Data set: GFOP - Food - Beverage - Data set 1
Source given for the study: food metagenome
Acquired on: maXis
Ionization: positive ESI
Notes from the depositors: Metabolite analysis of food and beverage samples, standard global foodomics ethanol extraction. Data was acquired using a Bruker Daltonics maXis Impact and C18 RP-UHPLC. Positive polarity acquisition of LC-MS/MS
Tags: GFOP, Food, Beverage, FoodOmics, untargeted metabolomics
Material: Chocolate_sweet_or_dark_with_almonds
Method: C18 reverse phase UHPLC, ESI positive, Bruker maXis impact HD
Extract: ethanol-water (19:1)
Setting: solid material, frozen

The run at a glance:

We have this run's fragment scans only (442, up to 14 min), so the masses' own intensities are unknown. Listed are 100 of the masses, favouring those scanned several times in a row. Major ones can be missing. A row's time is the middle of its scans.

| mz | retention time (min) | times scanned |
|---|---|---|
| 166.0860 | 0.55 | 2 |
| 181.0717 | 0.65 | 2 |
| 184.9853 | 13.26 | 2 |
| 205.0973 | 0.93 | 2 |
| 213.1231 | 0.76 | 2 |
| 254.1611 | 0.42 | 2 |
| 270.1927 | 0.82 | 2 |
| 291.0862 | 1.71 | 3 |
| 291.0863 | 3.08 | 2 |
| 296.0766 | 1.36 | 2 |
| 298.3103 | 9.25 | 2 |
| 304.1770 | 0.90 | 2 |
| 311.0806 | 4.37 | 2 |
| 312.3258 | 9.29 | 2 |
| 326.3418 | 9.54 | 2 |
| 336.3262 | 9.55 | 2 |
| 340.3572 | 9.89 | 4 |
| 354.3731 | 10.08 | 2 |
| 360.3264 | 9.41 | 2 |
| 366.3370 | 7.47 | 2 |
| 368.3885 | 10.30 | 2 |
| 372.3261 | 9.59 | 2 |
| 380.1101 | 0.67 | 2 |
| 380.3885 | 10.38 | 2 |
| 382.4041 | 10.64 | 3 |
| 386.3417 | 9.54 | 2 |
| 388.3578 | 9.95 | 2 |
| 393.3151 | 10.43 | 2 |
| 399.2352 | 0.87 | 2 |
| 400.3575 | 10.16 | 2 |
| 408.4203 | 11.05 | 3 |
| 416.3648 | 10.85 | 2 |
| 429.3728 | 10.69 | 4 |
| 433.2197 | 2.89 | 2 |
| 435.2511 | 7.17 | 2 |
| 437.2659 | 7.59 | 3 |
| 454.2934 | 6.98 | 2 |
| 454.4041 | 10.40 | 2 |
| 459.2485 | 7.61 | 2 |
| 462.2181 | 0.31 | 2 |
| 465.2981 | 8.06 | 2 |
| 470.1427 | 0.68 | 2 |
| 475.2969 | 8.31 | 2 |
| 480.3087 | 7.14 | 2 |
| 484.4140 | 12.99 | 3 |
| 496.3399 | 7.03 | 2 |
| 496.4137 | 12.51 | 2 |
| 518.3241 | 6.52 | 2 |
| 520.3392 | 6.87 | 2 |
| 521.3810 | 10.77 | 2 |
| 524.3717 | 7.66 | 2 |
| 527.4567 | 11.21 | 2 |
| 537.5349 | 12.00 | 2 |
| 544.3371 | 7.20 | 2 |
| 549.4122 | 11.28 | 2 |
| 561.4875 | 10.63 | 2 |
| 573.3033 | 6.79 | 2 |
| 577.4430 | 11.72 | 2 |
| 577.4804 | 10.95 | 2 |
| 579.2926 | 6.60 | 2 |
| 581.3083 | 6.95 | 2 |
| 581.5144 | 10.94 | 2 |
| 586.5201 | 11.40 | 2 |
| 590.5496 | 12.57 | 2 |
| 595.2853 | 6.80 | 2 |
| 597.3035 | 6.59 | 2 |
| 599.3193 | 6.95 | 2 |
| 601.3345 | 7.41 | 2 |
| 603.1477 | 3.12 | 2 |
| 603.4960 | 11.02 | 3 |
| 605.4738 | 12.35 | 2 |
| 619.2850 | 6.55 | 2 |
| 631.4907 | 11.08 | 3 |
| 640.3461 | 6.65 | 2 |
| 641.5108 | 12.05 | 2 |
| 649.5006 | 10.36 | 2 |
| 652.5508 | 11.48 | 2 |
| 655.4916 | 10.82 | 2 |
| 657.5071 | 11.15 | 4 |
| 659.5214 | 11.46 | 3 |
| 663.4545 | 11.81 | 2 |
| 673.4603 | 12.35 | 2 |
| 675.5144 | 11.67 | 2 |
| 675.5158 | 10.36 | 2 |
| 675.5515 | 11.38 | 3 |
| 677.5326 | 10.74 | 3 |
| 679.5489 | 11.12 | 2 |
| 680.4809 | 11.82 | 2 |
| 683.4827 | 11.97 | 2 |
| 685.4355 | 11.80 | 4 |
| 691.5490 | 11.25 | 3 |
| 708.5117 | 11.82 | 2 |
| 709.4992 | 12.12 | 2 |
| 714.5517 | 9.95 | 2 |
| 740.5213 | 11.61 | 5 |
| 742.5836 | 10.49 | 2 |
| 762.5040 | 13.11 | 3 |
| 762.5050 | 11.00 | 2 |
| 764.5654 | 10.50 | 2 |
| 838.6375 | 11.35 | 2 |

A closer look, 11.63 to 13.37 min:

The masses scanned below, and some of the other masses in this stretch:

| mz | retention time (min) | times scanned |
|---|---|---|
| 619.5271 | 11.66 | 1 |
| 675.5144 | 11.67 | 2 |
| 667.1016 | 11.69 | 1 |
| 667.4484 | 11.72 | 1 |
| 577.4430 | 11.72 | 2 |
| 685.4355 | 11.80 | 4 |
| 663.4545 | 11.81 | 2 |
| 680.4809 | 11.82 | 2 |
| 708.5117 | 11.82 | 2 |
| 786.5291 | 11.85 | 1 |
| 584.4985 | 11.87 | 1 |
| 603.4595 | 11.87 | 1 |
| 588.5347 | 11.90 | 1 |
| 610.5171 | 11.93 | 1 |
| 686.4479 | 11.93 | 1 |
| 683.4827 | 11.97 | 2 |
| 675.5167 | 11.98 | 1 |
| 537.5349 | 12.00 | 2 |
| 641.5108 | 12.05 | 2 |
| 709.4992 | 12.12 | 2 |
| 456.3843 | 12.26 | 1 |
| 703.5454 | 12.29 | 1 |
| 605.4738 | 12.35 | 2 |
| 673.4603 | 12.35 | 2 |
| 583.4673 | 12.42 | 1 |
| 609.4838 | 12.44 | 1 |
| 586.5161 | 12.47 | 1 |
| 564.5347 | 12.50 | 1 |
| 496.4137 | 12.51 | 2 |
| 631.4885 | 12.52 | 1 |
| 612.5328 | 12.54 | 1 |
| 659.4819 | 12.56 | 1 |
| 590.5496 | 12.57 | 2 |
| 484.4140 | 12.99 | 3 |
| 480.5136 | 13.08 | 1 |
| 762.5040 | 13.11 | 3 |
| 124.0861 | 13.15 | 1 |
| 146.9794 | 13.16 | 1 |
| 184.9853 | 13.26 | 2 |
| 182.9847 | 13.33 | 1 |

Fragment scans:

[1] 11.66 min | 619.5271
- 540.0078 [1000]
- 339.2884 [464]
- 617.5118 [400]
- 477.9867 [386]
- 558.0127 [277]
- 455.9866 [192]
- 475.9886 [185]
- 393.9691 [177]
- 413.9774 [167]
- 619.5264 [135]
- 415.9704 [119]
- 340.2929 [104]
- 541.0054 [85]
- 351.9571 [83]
Ion formula probably C39H71O5+. Some main peaks are unassigned, so the spectrum may be mixed.

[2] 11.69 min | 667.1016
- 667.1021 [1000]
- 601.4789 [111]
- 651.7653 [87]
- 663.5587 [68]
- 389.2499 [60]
Reads as inorganic or metal-containing ion. A better scan would help confirm this.

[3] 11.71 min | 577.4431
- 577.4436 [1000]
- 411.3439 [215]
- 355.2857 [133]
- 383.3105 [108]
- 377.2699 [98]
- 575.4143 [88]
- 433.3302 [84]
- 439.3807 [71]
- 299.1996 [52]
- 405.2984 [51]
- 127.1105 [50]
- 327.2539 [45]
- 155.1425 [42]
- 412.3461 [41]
Ion formula C33H62NaO6+; adduct and structure open. This ion alone may not settle the call.

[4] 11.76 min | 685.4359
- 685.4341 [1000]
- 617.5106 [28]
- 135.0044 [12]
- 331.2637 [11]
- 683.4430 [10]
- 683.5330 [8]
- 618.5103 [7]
Ion formula probably C42H63NaO4P+. This ion alone may not settle the call.

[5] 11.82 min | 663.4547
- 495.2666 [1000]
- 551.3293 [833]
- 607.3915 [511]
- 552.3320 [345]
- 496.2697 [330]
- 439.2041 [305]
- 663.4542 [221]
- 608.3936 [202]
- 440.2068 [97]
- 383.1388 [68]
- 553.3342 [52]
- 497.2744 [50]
Ion formula C42H64O4P+; adduct and structure open.

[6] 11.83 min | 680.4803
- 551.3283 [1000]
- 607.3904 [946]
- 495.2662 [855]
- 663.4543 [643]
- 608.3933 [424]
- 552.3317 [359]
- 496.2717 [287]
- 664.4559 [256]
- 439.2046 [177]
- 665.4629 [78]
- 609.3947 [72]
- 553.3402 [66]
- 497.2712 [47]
[M+NH4]+ of C42H63O4P, probably Tris(2,4-di-tert-butylphenyl)phosphate, CC(C)(C)c1ccc(OP(=O)(Oc2ccc(C(C)(C)C)cc2C(C)(C)C)Oc2ccc(C(C)(C)C)cc2C(C)(C)C)c(C(C)(C)C)c1.

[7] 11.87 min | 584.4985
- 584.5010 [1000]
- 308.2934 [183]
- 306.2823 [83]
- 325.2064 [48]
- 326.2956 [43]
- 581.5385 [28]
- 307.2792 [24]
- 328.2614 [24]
Ion formula probably C36H67NNaO3+. This ion alone may not settle the call.

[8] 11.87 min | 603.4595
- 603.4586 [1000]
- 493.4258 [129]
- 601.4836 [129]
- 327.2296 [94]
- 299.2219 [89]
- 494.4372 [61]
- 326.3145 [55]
Ion formula C35H64NaO6+; adduct and structure open. A better scan would help confirm this.

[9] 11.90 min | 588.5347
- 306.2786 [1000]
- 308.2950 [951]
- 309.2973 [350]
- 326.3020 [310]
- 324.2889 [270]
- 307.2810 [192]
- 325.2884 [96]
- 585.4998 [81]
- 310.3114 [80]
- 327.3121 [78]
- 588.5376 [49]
Likely formula C38H69NO3 ([M+H]+, ion C38H70NO3+).

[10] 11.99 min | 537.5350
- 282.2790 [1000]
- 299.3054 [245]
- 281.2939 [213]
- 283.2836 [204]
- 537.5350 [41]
[M+H]+ of C34H68N2O2; a weak lead is N-[2-(hexadecanoylamino)ethyl]hexadecanamide, CCCCCCCCCCCCCCCC(=O)NCCNC(=O)CCCCCCCCCCCCCCC or something close to it. Likely class: Fatty Acyls.
Annotated peaks: 537.5350 precursor; 299.3054 C18H39N2O+; 282.2790 C18H36NO+; 281.2939 C18H37N2+

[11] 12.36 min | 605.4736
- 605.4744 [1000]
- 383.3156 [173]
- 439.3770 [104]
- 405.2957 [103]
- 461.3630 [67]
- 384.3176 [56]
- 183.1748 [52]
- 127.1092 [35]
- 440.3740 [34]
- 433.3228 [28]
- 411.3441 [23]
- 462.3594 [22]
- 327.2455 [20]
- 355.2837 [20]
Likely formula C35H66O6 ([M+Na]+, ion C35H66NaO6+). A better scan would help confirm this.
Annotated peaks: 605.4744 precursor; 439.3770 C27H51O4+ loss of C8H15NaO2; 405.2957 C23H42NaO4+; 383.3156 C23H43O4+; 355.2837 C21H39O4+

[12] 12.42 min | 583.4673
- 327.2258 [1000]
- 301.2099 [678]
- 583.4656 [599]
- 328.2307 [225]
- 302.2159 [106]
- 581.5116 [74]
Formula candidates: C33H63N2O6+ 0.12. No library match.

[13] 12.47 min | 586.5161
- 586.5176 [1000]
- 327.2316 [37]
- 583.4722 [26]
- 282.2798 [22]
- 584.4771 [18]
Ion formula C36H69NNaO3+; adduct and structure open. This ion alone may not settle the call.

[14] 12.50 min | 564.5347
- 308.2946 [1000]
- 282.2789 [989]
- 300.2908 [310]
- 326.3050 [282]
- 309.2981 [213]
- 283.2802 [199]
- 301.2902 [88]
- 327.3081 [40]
Likely formula C36H69NO3 ([M+H]+, ion C36H70NO3+).
Annotated peaks: 326.3050 C20H40NO2+; 308.2946 C20H38NO+; 282.2789 C18H36NO+
Possible structures for C36H69NO3 [M+H]+ (probability): 0.19 N-hexadecanoyl-N-(2-hydroxyethyl)octadec-9-enamide, CCCCCCCCC=CCCCCCCCC(=O)N(CCO)C(=O)CCCCCCCCCCCCCCC; 0.10 CCCCCCCCC=CCCCCCCCC(=O)NCCOC(=O)CCCCCCCCCCCCCCC (in silico); 0.07 CCCCCCCCC=CCCCCCCCC(=O)OCCNC(=O)CCCCCCCCCCCCCCC (in silico); 0.64 not listed

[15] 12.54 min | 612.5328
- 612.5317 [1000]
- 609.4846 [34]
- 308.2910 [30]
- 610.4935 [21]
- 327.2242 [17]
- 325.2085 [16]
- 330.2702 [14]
Ion formula C38H71NNaO3+; adduct and structure open. This ion alone may not settle the call.

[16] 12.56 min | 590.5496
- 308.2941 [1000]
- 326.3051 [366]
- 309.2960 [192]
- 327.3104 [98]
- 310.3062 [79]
[M+H]+ of C38H71NO3; a weak lead is 2-[(9Z)-octadecenoylamino]ethyl (9Z)-octadecenoate, CCCCCCCCC=CCCCCCCCC(=O)NCCOC(=O)CCCCCCCC=CCCCCCCCC or something close to it.
Annotated peaks: 326.3051 C20H40NO2+; 308.2941 C20H38NO+

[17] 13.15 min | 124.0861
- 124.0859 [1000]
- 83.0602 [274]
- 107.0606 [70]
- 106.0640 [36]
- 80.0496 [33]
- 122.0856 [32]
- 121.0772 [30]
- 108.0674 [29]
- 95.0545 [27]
Small ions: 107.0606 C6H7N2+, 83.0602 C4H7N2+, 80.0496 C5H6N+. No confident formula. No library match.

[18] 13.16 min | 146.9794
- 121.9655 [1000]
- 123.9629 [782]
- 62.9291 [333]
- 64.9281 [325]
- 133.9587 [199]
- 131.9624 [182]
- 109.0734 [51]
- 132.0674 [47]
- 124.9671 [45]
Reads as inorganic or metal-containing ion.

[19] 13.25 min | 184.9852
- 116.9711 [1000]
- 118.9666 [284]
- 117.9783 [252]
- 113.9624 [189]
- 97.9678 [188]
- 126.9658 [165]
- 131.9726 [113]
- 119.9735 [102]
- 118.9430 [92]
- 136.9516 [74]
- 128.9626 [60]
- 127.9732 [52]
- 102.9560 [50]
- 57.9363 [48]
Reads as inorganic or metal-containing ion.

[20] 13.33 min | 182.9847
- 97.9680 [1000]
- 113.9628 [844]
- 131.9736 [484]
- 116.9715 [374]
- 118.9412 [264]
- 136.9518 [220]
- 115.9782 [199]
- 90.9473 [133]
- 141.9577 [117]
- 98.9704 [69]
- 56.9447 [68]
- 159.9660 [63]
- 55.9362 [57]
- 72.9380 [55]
Reads as inorganic or metal-containing ion.

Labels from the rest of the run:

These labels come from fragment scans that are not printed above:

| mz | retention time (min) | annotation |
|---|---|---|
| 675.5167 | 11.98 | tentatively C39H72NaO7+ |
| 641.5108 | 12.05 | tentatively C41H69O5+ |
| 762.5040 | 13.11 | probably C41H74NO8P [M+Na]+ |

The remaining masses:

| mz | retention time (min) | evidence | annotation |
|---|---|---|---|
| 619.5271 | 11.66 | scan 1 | tentatively C39H71O5+ (the spectrum may be mixed) |
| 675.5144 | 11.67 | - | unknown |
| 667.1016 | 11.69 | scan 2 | probably an inorganic or metal-containing ion |
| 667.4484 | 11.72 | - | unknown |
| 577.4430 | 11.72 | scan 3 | probably C33H62NaO6+ |
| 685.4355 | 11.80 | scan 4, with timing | probably [M+Na]+ of the molecule that gives 680.4809 (likely Tris(2,4-di-tert-butylphenyl)phosphate), usually a lab contaminant |
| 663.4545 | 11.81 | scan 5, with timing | probably [M+H]+ of the molecule that gives 680.4809 (likely Tris(2,4-di-tert-butylphenyl)phosphate), usually a lab contaminant |
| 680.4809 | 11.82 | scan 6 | likely Tris(2,4-di-tert-butylphenyl)phosphate, C42H63O4P [M+NH4]+, usually a lab contaminant |
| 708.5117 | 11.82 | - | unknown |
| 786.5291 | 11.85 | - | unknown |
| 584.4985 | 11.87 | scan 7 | tentatively C36H67NNaO3+ |
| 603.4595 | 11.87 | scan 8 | probably C35H64NaO6+ |
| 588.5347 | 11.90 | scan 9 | probably C38H69NO3 [M+H]+ |
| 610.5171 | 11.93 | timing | probably [M+Na]+ of the molecule that gives 588.5347 (C38H69NO3) |
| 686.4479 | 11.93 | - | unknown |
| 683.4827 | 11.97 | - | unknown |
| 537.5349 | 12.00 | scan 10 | tentatively N-[2-(hexadecanoylamino)ethyl]hexadecanamide or an isomer, C34H68N2O2 [M+H]+, usually a lab contaminant |
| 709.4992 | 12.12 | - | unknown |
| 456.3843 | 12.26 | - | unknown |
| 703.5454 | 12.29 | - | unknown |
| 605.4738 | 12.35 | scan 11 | probably C35H66O6 [M+Na]+ |
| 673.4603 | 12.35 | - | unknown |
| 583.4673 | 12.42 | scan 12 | unknown |
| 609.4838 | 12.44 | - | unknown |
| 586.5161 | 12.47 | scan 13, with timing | probably [M+Na]+ of the molecule that gives 564.5347 (C36H69NO3) |
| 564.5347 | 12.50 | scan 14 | probably C36H69NO3 [M+H]+ |
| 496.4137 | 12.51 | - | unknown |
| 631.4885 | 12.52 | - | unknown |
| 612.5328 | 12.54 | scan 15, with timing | probably [M+Na]+ of the molecule that gives 590.5496 (C38H71NO3) |
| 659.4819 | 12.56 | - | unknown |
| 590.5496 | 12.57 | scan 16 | tentatively 2-[(9Z)-octadecenoylamino]ethyl (9Z)-octadecenoate or an isomer, C38H71NO3 [M+H]+ |
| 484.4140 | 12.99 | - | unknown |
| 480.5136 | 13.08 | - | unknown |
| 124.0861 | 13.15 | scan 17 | unknown |
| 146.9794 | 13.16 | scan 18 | probably an inorganic or metal-containing ion |
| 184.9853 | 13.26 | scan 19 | probably an inorganic or metal-containing ion |
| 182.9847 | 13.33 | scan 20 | probably an inorganic or metal-containing ion |

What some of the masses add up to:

- At 11.82 min, 3 masses probably come from one molecule, likely Tris(2,4-di-tert-butylphenyl)phosphate (C42H63O4P), usually a lab contaminant: 680.4809 [M+NH4]+, 663.4545 [M+H]+ and 685.4355 [M+Na]+.
- At 11.90 min, 2 masses probably come from one molecule, C38H69NO3: 588.5347 [M+H]+ and 610.5171 [M+Na]+.
- At 12.50 min, 2 masses probably come from one molecule, C36H69NO3: 564.5347 [M+H]+ and 586.5161 [M+Na]+.
- At 12.57 min, 2 masses probably come from one molecule, tentatively 2-[(9Z)-octadecenoylamino]ethyl (9Z)-octadecenoate or an isomer (C38H71NO3): 590.5496 [M+H]+ and 612.5328 [M+Na]+.